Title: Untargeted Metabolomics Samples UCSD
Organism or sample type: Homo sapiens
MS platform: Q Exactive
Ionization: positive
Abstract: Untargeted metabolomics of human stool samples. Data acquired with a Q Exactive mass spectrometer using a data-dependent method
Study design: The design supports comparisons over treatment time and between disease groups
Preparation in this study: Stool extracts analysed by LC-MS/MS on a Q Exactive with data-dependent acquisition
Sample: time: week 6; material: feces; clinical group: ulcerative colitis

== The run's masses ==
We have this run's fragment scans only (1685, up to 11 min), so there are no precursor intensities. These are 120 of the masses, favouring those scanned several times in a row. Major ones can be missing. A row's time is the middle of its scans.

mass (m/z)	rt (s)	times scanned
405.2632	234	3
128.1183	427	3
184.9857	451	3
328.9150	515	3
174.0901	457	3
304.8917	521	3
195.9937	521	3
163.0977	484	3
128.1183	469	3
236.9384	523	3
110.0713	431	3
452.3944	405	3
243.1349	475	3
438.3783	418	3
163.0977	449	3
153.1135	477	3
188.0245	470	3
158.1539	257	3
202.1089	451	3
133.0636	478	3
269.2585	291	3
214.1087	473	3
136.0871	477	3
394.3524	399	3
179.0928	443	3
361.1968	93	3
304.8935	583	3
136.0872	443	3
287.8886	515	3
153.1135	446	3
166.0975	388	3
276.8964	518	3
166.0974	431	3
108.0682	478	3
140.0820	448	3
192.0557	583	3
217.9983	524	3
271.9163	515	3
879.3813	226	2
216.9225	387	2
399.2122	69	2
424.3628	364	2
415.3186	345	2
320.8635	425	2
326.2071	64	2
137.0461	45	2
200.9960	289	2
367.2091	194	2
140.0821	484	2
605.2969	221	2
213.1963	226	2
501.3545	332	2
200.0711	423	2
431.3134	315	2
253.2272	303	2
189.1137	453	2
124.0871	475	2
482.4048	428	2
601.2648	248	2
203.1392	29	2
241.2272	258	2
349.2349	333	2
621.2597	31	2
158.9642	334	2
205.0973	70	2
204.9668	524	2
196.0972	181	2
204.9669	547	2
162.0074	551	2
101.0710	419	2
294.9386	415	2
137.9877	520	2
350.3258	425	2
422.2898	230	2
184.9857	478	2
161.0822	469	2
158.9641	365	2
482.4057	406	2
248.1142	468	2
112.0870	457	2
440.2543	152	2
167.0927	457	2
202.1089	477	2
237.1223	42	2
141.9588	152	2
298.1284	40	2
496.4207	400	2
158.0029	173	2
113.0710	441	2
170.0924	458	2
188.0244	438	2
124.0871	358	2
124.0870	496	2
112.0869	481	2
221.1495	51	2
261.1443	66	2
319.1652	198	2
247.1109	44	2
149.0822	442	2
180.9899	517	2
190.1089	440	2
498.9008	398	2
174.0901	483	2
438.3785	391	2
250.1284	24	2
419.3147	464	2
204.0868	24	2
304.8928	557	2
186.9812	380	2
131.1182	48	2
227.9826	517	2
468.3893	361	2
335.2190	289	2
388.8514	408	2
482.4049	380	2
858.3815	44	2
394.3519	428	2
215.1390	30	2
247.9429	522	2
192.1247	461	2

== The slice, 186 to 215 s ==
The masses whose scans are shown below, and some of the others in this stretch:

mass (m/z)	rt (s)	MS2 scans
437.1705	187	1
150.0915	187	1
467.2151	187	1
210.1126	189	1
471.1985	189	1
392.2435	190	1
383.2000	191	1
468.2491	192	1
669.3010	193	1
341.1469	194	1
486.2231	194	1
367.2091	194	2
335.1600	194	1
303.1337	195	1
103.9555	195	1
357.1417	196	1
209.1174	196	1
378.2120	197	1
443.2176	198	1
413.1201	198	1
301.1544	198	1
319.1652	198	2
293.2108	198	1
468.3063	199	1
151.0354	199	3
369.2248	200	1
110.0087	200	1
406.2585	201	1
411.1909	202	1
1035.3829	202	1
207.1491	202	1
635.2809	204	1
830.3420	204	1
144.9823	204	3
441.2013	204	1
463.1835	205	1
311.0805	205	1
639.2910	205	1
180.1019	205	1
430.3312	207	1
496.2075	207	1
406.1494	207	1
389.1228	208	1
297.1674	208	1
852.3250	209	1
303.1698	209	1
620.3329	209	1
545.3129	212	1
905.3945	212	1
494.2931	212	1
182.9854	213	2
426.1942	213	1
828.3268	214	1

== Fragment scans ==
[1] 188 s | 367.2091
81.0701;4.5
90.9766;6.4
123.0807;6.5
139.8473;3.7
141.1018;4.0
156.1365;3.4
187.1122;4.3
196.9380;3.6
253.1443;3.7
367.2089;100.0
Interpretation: Composition C18H32NaO6+; not identified further. Another ion of the same compound would help confirm this.

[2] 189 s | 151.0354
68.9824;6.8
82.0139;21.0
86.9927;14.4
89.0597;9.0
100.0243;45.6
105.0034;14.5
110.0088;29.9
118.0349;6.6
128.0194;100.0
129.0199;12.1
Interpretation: Likely magnesium adduct ion: MgC5H7N2O2+. (p = 0.79)

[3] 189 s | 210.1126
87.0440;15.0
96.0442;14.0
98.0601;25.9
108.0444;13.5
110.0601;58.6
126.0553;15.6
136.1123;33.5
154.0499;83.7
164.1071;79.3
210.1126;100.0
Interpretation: Composition C11H16NO3+; not identified further. (p = 0.99).
Fragment ions:
210.1126 C11H16NO3+ precursor
164.1071 C10H14NO+ (CH2O2 lost)
154.0499 C7H8NO3+ (C4H8 lost)
136.1123 C9H14N+ (C2H2O3 lost)
126.0553 C6H8NO2+ (C5H8O lost)
110.0601 C6H8NO+
108.0444 C6H6NO+
98.0601 C5H8NO+
96.0442 C5H6NO+
87.0440 C4H7O2+

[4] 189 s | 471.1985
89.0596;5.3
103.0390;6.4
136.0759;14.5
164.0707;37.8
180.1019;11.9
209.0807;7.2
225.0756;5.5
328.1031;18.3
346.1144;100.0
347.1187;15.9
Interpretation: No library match. No confident formula. Fragments with one fitting formula: 136.0759 C8H10NO+, 103.0390 C4H7O3+, 89.0596 C4H9O2+.

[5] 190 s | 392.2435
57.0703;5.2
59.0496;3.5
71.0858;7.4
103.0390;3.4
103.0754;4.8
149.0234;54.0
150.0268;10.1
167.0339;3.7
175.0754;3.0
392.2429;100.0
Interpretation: Composition C22H34NO5+; not identified further. A better scan would help confirm this. (p = 0.93).
Fragment ions:
392.2429 C22H34NO5+ precursor
175.0754 C11H11O2+
167.0339 C8H7O4+
149.0234 C8H5O3+
103.0754 C5H11O2+
103.0390 C4H7O3+
71.0858 C5H11+
59.0496 C3H7O+
57.0703 C4H9+

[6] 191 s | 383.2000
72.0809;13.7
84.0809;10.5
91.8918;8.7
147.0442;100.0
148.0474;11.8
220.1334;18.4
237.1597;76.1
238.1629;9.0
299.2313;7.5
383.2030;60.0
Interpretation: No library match. Tentative formulas, best first: C19H31N2O4S+ 0.20. Fragments with one fitting formula: 84.0809 C5H10N+, 72.0809 C4H10N+.

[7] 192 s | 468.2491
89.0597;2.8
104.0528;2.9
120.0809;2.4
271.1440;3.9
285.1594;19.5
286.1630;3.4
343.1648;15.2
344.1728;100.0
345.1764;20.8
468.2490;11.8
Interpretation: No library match. Tentative formulas, best first: C26H34N3O5+ 0.63. If right, neutral C26H33N3O5, [M+H]+. Assuming C26H34N3O5+: fragment formulas: 343.1648 C19H23N2O4+, 285.1594 C17H21N2O2+.

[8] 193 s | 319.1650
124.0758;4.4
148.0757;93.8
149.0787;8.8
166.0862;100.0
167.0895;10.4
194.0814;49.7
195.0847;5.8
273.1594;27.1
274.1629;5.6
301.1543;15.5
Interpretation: C17H23N2O4+; most likely C17H22N2O4 as [M+H]+. No structure assigned. (p = 0.96).
Fragment ions:
301.1543 C17H21N2O3+ (H2O lost)
273.1594 C16H21N2O2+ (CH2O2 lost)
194.0814 C10H12NO3+
166.0862 C9H12NO2+
148.0757 C9H10NO+
124.0758 C7H10NO+

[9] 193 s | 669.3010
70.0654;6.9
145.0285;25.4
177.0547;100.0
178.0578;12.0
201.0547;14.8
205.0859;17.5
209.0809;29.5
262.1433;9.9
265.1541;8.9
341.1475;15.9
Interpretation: Best ion formula, uncertain: C35H45N2O11+. (p = 0.78).
Fragment ions:
341.1475 C16H23NO7+•
265.1541 C14H21N2O3+
262.1433 C15H20NO3+
209.0809 C11H13O4+
205.0859 C12H13O3+
201.0547 C12H9O3+
177.0547 C10H9O3+
145.0285 C9H5O2+
70.0654 C4H8N+

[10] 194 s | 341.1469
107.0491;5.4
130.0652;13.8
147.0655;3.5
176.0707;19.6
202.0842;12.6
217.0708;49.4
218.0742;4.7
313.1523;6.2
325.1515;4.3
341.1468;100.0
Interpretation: Elutes with scan 8, and the two masses fit one molecule, C17H22N2O4, as [M+H]+ there and [M+Na]+ here. So this ion is probably C17H22N2NaO4+.
Fragment ions:
341.1468 C17H22N2NaO4+ precursor
313.1523 C16H22N2NaO3+ (CO lost)
217.0708 C10H12NNaO3+•
202.0842 C10H13NNaO2+
176.0707 C10H10NO2+
147.0655 C6H11O4+
130.0652 C9H8N+
107.0491 C7H7O+

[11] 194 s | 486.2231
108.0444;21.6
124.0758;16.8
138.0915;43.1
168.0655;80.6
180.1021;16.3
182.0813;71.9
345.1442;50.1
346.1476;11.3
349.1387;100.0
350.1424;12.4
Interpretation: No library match. Tentative formulas, best first: C25H32N3O7+ 0.53. If right, neutral C25H31N3O7, [M+H]+. Assuming C25H32N3O7+: fragment formulas: 349.1387 C17H21N2O6+, 345.1442 C18H21N2O5+, 182.0813 C9H12NO3+, 180.1021 C10H14NO2+, 168.0655 C8H10NO3+, 138.0915 C8H12NO+, 124.0758 C7H10NO+, 108.0444 C6H6NO+.

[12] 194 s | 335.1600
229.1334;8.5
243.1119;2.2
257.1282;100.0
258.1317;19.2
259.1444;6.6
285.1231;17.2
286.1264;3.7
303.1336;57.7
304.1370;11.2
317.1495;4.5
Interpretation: C17H23N2O5+; most likely C17H22N2O5 as [M+H]+. No structure assigned. (p = 0.98).
Fragment ions:
317.1495 C17H21N2O4+ (H2O lost)
303.1336 C16H19N2O4+ (CH4O lost)
285.1231 C16H17N2O3+
259.1444 C15H19N2O2+ (C2H4O3 lost)
257.1282 C15H17N2O2+ (C2H6O3 lost)
229.1334 C14H17N2O+

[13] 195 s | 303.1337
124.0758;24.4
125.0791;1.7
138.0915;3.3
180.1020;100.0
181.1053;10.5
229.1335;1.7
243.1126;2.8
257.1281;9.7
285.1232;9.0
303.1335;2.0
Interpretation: Composition C16H19N2O4+; not identified further. (p = 0.99).
Fragment ions:
303.1335 C16H19N2O4+ precursor
285.1232 C16H17N2O3+ (H2O lost)
257.1281 C15H17N2O2+ (CH2O2 lost)
180.1020 C10H14NO2+
124.0758 C7H10NO+

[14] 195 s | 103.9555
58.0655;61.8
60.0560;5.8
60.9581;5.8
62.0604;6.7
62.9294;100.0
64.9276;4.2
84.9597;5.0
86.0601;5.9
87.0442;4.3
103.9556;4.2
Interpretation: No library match. No confident formula.

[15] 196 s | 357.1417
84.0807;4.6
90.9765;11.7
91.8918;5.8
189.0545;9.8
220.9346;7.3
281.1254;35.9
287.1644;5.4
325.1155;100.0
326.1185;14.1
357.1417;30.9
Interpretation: Comes out with scan 12, and the two masses fit one molecule, C17H22N2O5, as [M+H]+ there and [M+Na]+ here. The ion is then C17H22N2NaO5+.
Fragment ions:
357.1417 C17H22N2NaO5+ precursor
325.1155 C16H18N2NaO4+ (CH4O lost)
281.1254 C15H18N2NaO2+ (C2H4O3 lost)
189.0545 C11H9O3+
84.0807 C5H10N+

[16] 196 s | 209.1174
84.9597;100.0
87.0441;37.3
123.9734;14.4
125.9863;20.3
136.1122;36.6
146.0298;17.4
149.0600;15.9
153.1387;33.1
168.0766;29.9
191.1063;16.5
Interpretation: Best ion formula, uncertain: C12H17O3+. A better scan would help confirm this. Much of the strong signal is not assigned to this ion.

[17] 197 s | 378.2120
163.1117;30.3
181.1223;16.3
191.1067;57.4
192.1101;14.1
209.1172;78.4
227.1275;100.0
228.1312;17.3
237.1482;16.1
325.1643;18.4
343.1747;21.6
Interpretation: C17H32NO8+; most likely C17H28O8 as [M+NH4]+. No structure assigned. (p = 0.94).
Fragment ions:
343.1747 C17H27O7+ (H2O + NH3 lost)
325.1643 C17H25O6+ (2 H2O + NH3 lost)
237.1482 C14H21O3+
227.1275 C12H19O4+
191.1067 C12H15O2+
181.1223 C11H17O2+
163.1117 C11H15O+

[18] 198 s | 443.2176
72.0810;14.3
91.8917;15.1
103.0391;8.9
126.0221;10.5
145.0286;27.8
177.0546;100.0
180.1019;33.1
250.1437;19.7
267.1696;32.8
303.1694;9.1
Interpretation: Best ion formula, uncertain: C24H31N2O6+. (p = 0.66).
Fragment ions:
267.1696 C14H23N2O3+
250.1437 C14H20NO3+
180.1019 C10H14NO2+
177.0546 C10H9O3+
145.0286 C9H5O2+
103.0391 C4H7O3+
72.0810 C4H10N+

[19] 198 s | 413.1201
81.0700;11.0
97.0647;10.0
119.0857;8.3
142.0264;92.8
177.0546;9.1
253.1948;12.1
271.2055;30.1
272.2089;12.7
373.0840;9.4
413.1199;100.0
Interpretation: Best ion formula, uncertain: C20H22NaO8+. (p = 0.53).
Fragment ions:
413.1199 C20H22NaO8+ precursor
177.0546 C10H9O3+
142.0264 C6H6O4+•
119.0857 C9H11+
97.0647 C6H9O+
81.0700 C6H9+

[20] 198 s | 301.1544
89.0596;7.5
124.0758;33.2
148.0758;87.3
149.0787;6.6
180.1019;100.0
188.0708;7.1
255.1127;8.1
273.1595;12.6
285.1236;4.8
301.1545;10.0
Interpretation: Comes out with scan 8, and together they fit one molecule, C17H22N2O4, as [M+H]+ there and [M+H-H2O]+ here. That would make the ion C17H21N2O3+.
Fragment ions:
301.1545 C17H21N2O3+ precursor
285.1236 C16H17N2O3+ (CH4 lost)
273.1595 C16H21N2O2+ (CO lost)
255.1127 C15H15N2O2+ (C2H6O lost)
188.0708 C11H10NO2+
180.1019 C10H14NO2+
148.0758 C9H10NO+
124.0758 C7H10NO+

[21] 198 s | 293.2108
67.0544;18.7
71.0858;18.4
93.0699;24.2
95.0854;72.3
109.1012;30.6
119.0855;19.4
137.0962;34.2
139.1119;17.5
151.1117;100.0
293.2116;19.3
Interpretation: Composition C18H29O3+; not identified further. (p = 1.00).
Fragment ions:
293.2116 C18H29O3+ precursor
151.1117 C10H15O+
139.1119 C9H15O+
137.0962 C9H13O+
119.0855 C9H11+
109.1012 C8H13+
95.0854 C7H11+
93.0699 C7H9+
71.0858 C5H11+
67.0544 C5H7+

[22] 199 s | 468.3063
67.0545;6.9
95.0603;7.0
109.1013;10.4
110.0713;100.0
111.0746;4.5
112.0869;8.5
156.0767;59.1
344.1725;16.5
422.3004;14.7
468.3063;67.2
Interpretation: C24H42N3O6+; most likely C24H41N3O6 as [M+H]+. No structure assigned. (p = 0.93).
Fragment ions:
468.3063 C24H42N3O6+ precursor
422.3004 C23H40N3O4+ (CH2O2 lost)
156.0767 C6H10N3O2+
112.0869 C5H10N3+
110.0713 C5H8N3+
109.1013 C8H13+
95.0603 C5H7N2+
67.0545 C5H7+

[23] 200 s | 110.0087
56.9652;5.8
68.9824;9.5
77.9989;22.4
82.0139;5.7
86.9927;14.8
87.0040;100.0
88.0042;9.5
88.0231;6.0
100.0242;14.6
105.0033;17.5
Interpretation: Likely magnesium adduct ion: MgC3H4NO2+. (p = 0.94)

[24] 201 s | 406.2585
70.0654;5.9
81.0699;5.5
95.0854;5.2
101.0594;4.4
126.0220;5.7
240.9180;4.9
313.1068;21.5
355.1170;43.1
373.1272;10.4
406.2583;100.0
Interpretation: Best ion formula, uncertain: C23H36NO5+. A better scan would help confirm this.

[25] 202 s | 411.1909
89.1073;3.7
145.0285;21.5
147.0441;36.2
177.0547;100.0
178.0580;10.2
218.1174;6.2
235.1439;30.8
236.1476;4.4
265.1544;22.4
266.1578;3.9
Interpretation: Likely COc1cc(C=CC(=O)NCCCCNC(=O)C=Cc2ccc(O)cc2)ccc1O (C23H26N2O5, [M+H]+). (p = 0.72). Class: Cinnamic acids and derivatives.
Chance of each structure for C23H26N2O5 [M+H]+:
COc1cc(C=CC(=O)NCCCCNC(=O)C=Cc2ccc(O)cc2)ccc1O, p=0.72
Coumaroyl feruloylputrescine, COc1cc(C=CC(=O)N(CCCCN)C(=O)C=Cc2ccc(O)cc2)ccc1O, p=0.04
other, p=0.24
Fragment ions:
265.1544 C14H21N2O3+
235.1439 C13H19N2O2+ (piece *NCCCCNC(=O)C=Cc1ccc(O)cc1)
218.1174 C13H16NO2+ (piece *CCCCNC(=O)C=Cc1ccc(O)cc1)
177.0547 C10H9O3+ feruloyl acylium
147.0441 C9H7O2+ coumaroyl acylium
145.0285 C9H5O2+

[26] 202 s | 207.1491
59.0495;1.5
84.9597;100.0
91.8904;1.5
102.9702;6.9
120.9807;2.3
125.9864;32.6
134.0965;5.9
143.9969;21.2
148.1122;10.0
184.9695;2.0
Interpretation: Best ion formula, uncertain: C12H19N2O+. A better scan would help confirm this. Much of the strong signal is not assigned to this ion.

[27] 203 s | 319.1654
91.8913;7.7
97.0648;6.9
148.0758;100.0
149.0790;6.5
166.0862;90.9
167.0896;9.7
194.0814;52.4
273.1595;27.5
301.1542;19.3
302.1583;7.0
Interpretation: C17H23N2O4+; most likely C17H22N2O4 as [M+H]+. No structure assigned. (p = 0.94).
Fragment ions:
301.1542 C17H21N2O3+ (H2O lost)
273.1595 C16H21N2O2+ (CH2O2 lost)
194.0814 C10H12NO3+
166.0862 C9H12NO2+
148.0758 C9H10NO+
97.0648 C6H9O+

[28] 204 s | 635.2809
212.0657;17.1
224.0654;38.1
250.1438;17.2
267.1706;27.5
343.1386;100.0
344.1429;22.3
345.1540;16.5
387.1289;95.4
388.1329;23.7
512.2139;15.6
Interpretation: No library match. No confident formula.

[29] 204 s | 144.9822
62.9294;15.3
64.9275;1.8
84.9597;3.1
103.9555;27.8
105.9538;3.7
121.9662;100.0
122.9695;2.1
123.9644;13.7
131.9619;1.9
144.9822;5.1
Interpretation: Reads as inorganic or metal-containing ion. (p = 0.80)

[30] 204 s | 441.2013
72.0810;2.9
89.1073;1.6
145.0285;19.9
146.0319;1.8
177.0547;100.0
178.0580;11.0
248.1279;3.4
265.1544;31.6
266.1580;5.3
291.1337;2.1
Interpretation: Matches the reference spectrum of Diferuloyl putrescine. Formula C24H28N2O6, ion [M+H]+, structure COc1cc(C=CC(=O)NCCCCNC(=O)C=Cc2ccc(O)c(OC)c2)ccc1O.
Fragment ions:
291.1337 C15H19N2O4+ (piece *C(=O)NCCCCNC(=O)C=Cc1ccc(O)c(OC)c1)
265.1544 C14H21N2O3+ (piece *NCCCCNC(=O)C=Cc1ccc(O)c(OC)c1)
248.1279 C14H18NO3+ (piece *CCCCNC(=O)C=Cc1ccc(O)c(OC)c1)
177.0547 C10H9O3+ feruloyl acylium
145.0285 C9H5O2+

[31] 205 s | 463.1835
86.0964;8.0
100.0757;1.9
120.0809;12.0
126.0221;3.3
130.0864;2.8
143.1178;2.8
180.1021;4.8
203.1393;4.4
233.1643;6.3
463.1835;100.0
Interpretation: Appears at about the same time as scan 30, and together they fit one molecule, C24H28N2O6, as [M+H]+ there and [M+Na]+ here. Likely Diferuloyl putrescine, COc1cc(C=CC(=O)NCCCCNC(=O)C=Cc2ccc(O)c(OC)c2)ccc1O (C24H28N2O6, [M+Na]+). Another ion of the same compound would help confirm this. (p = 0.89).
Fragment ions:
463.1835 C24H28N2NaO6+ precursor
233.1643 C14H21N2O+
203.1393 C9H19N2O3+
180.1021 C10H14NO2+
143.1178 C7H15N2O+
130.0864 C6H12NO2+
120.0809 C8H10N+
100.0757 C5H10NO+
86.0964 C5H12N+

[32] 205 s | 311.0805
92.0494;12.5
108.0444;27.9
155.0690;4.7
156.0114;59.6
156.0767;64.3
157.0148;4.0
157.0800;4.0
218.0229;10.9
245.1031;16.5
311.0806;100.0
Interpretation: C12H14N4O4S, seen as [M+H]+. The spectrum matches Sulfadimethoxine, COc1cc(NS(=O)(=O)c2ccc(N)cc2)nc(OC)n1 (MSI level 2). The spectrum does not separate it from Sulfadoxine (COc1ncnc(NS(=O)(=O)c2ccc(N)cc2)c1OC).
Fragment ions:
311.0806 C12H15N4O4S+ precursor
245.1031 C12H13N4O2+ (H2O2S lost)
218.0229 C6H8N3O4S+ (C6H7N lost)
156.0767 C6H10N3O2+
156.0114 C6H6NO2S+
108.0444 C6H6NO+
92.0494 C6H6N+

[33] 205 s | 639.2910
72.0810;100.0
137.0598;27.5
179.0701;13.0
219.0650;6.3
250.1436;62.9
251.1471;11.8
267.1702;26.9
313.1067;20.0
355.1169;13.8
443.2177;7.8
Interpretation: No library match. Tentative formulas, best first: C34H43N2O10+ 0.26. Fragments with one fitting formula: 137.0598 C8H9O2+, 72.0810 C4H10N+.

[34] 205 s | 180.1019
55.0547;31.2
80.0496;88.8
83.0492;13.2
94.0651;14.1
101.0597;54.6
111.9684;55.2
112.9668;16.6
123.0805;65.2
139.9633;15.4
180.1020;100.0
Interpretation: Best ion formula, uncertain: C10H14NO2+. (p = 0.85).
Fragment ions:
180.1020 C10H14NO2+ precursor
123.0805 C8H11O+ (C2H3NO lost)
101.0597 C5H9O2+ (C5H5N lost)
94.0651 C6H8N+ (C4H6O2 lost)
83.0492 C5H7O+ (C5H7NO lost)
80.0496 C5H6N+
55.0547 C4H7+

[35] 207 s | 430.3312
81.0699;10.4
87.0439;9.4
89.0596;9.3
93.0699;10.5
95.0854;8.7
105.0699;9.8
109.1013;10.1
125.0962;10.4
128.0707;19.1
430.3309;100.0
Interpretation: Composition C27H44NO3+; not identified further. (p = 1.00).
Chance of each structure:
Calcipotriol, C=C1C(=CC=C2CCCC3(C)C2CCC3C(C)C=CC(O)C2CC2)CC(O)CC1O as [M+NH4]+, p=0.27
CC(CC(=O)N1CCCC1=O)C1CCC2C3CCC4CC(O)CCC4(C)C3CCC12C as [M+H]+ (in silico), p=0.03
other, p=0.70
Fragment ions:
430.3309 C27H44NO3+ precursor
128.0707 C6H10NO2+
125.0962 C8H13O+
109.1013 C8H13+
105.0699 C8H9+
95.0854 C7H11+
93.0699 C7H9+
87.0439 C4H7O2+
81.0699 C6H9+

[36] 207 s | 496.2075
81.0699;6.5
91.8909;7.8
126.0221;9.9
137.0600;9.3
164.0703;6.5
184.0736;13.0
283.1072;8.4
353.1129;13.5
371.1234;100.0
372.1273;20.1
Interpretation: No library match. No confident formula. Fragments with one fitting formula: 137.0600 C8H9O2+, 81.0699 C6H9+.

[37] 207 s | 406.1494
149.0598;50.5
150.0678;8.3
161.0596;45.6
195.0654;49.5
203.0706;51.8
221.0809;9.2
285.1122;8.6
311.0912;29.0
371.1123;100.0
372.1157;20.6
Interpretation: C20H24NO8+; most likely C20H20O8 as [M+NH4]+. No structure assigned. (p = 0.98).
Fragment ions:
371.1123 C20H19O7+ (H2O + NH3 lost)
311.0912 C18H15O5+
285.1122 C17H17O4+
221.0809 C12H13O4+
203.0706 C12H11O3+
195.0654 C10H11O4+
161.0596 C10H9O2+
149.0598 C9H9O2+

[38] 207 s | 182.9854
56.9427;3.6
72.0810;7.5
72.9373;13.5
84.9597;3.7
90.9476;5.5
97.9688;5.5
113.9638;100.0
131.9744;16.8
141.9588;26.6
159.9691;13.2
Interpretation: Reads as inorganic or metal-containing ion. (p = 0.80)

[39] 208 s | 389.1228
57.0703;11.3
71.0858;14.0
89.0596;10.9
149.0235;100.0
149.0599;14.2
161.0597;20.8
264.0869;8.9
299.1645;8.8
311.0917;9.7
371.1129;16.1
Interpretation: Elutes with scan 37, and together they fit one molecule, C20H20O8, as [M+NH4]+ there and [M+H]+ here. So this ion is probably C20H21O8+.
Fragment ions:
371.1129 C20H19O7+ (H2O lost)
311.0917 C18H15O5+ (C2H6O3 lost)
161.0597 C10H9O2+
149.0599 C9H9O2+
149.0235 C8H5O3+
89.0596 C4H9O2+
71.0858 C5H11+
57.0703 C4H9+

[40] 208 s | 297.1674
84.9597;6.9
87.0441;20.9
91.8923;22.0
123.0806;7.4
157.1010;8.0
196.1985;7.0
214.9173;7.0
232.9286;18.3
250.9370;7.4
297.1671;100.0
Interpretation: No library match. No confident formula. Fragments with one fitting formula: 157.1010 C12H13+, 87.0441 C4H7O2+.

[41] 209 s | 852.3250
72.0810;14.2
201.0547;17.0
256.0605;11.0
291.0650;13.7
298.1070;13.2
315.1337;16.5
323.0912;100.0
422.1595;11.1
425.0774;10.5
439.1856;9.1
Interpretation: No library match. No confident formula. Fragments with one fitting formula: 72.0810 C4H10N+.

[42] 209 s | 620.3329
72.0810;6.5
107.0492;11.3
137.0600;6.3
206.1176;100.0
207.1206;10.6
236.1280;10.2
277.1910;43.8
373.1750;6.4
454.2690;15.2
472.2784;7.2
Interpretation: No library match. No confident formula. Fragments with one fitting formula: 137.0600 C8H9O2+, 107.0492 C7H7O+, 72.0810 C4H10N+.

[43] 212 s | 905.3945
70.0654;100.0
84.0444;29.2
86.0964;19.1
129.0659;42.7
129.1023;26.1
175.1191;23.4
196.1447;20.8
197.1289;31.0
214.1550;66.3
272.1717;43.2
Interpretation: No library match. No confident formula. Fragments with one fitting formula: 129.1023 C6H13N2O+, 129.0659 C5H9N2O2+, 86.0964 C5H12N+, 84.0444 C4H6NO+, 70.0654 C4H8N+. Commonly read as 86.0964 (leucine or isoleucine immonium), 84.0444 (glutamate or glutamine fragment), 70.0654 (proline immonium), though other structures fit.

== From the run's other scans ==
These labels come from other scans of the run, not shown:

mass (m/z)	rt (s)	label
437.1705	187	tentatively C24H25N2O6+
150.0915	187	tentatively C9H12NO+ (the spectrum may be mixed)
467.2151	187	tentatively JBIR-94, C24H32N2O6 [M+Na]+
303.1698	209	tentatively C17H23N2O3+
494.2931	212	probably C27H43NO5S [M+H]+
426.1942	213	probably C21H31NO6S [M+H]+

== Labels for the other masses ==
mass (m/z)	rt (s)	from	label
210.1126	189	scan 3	C11H16NO3+
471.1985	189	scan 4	unassigned
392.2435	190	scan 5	probably C22H34NO5+
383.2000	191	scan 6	unassigned
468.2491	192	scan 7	unassigned
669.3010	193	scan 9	tentatively C35H45N2O11+
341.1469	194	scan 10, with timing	probably [M+Na]+ of the molecule that gives 319.1652 (C17H22N2O4)
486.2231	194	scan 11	unassigned
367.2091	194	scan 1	probably C18H32NaO6+
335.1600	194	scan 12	probably C17H22N2O5 [M+H]+
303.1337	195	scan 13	C16H19N2O4+
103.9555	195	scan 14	unassigned
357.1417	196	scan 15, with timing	probably [M+Na]+ of the molecule that gives 335.1600 (C17H22N2O5)
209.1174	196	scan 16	tentatively C12H17O3+ (the spectrum may be mixed)
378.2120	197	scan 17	probably C17H28O8 [M+NH4]+
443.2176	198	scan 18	tentatively C24H31N2O6+
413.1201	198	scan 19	tentatively C20H22NaO8+
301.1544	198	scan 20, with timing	probably [M+H-H2O]+ of the molecule that gives 319.1652 (C17H22N2O4)
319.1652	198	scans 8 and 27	probably C17H22N2O4 [M+H]+
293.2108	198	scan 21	C18H29O3+
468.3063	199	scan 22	probably C24H41N3O6 [M+H]+
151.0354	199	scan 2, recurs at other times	probably a magnesium adduct ion (perhaps background, or a peak's tail)
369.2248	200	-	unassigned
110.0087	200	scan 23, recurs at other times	probably a magnesium adduct ion (perhaps background, or a peak's tail)
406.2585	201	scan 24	tentatively C23H36NO5+
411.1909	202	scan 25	likely COc1cc(C=CC(=O)NCCCCNC(=O)C=Cc2ccc(O)cc2)ccc1O, C23H26N2O5 [M+H]+
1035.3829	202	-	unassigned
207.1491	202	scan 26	tentatively C12H19N2O+ (the spectrum may be mixed)
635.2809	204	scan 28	unassigned
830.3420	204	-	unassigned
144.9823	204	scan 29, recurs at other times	probably an inorganic or metal-containing ion (perhaps background, or a peak's tail)
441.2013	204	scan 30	putatively Diferuloyl putrescine, C24H28N2O6 [M+H]+
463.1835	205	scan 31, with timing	probably [M+Na]+ of the molecule that gives 441.2013 (putatively Diferuloyl putrescine)
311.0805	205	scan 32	putatively Sulfadimethoxine or an isomer, C12H14N4O4S [M+H]+, often an added standard
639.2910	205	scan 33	unassigned
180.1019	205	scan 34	tentatively C10H14NO2+
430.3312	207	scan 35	C27H44NO3+
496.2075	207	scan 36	unassigned
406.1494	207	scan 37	probably C20H20O8 [M+NH4]+
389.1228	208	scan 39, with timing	probably [M+H]+ of the molecule that gives 406.1494 (C20H20O8)
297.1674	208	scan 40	unassigned
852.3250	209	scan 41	unassigned
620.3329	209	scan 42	unassigned
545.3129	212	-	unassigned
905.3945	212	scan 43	unassigned
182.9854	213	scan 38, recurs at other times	probably an inorganic or metal-containing ion (perhaps background, or a peak's tail)
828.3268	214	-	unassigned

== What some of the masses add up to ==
- At 194 s, 2 masses probably come from one molecule, C17H22N2O5: 335.1600 [M+H]+ and 357.1417 [M+Na]+.
- At 198 s, 3 masses probably come from one molecule, C17H22N2O4: 319.1652 [M+H]+, 341.1469 [M+Na]+ and 301.1544 [M+H-H2O]+.
- At 204 s, 2 masses probably come from one molecule, putatively Diferuloyl putrescine (C24H28N2O6): 441.2013 [M+H]+ and 463.1835 [M+Na]+.
- At 207 s, 2 masses probably come from one molecule, C20H20O8: 406.1494 [M+NH4]+ and 389.1228 [M+H]+.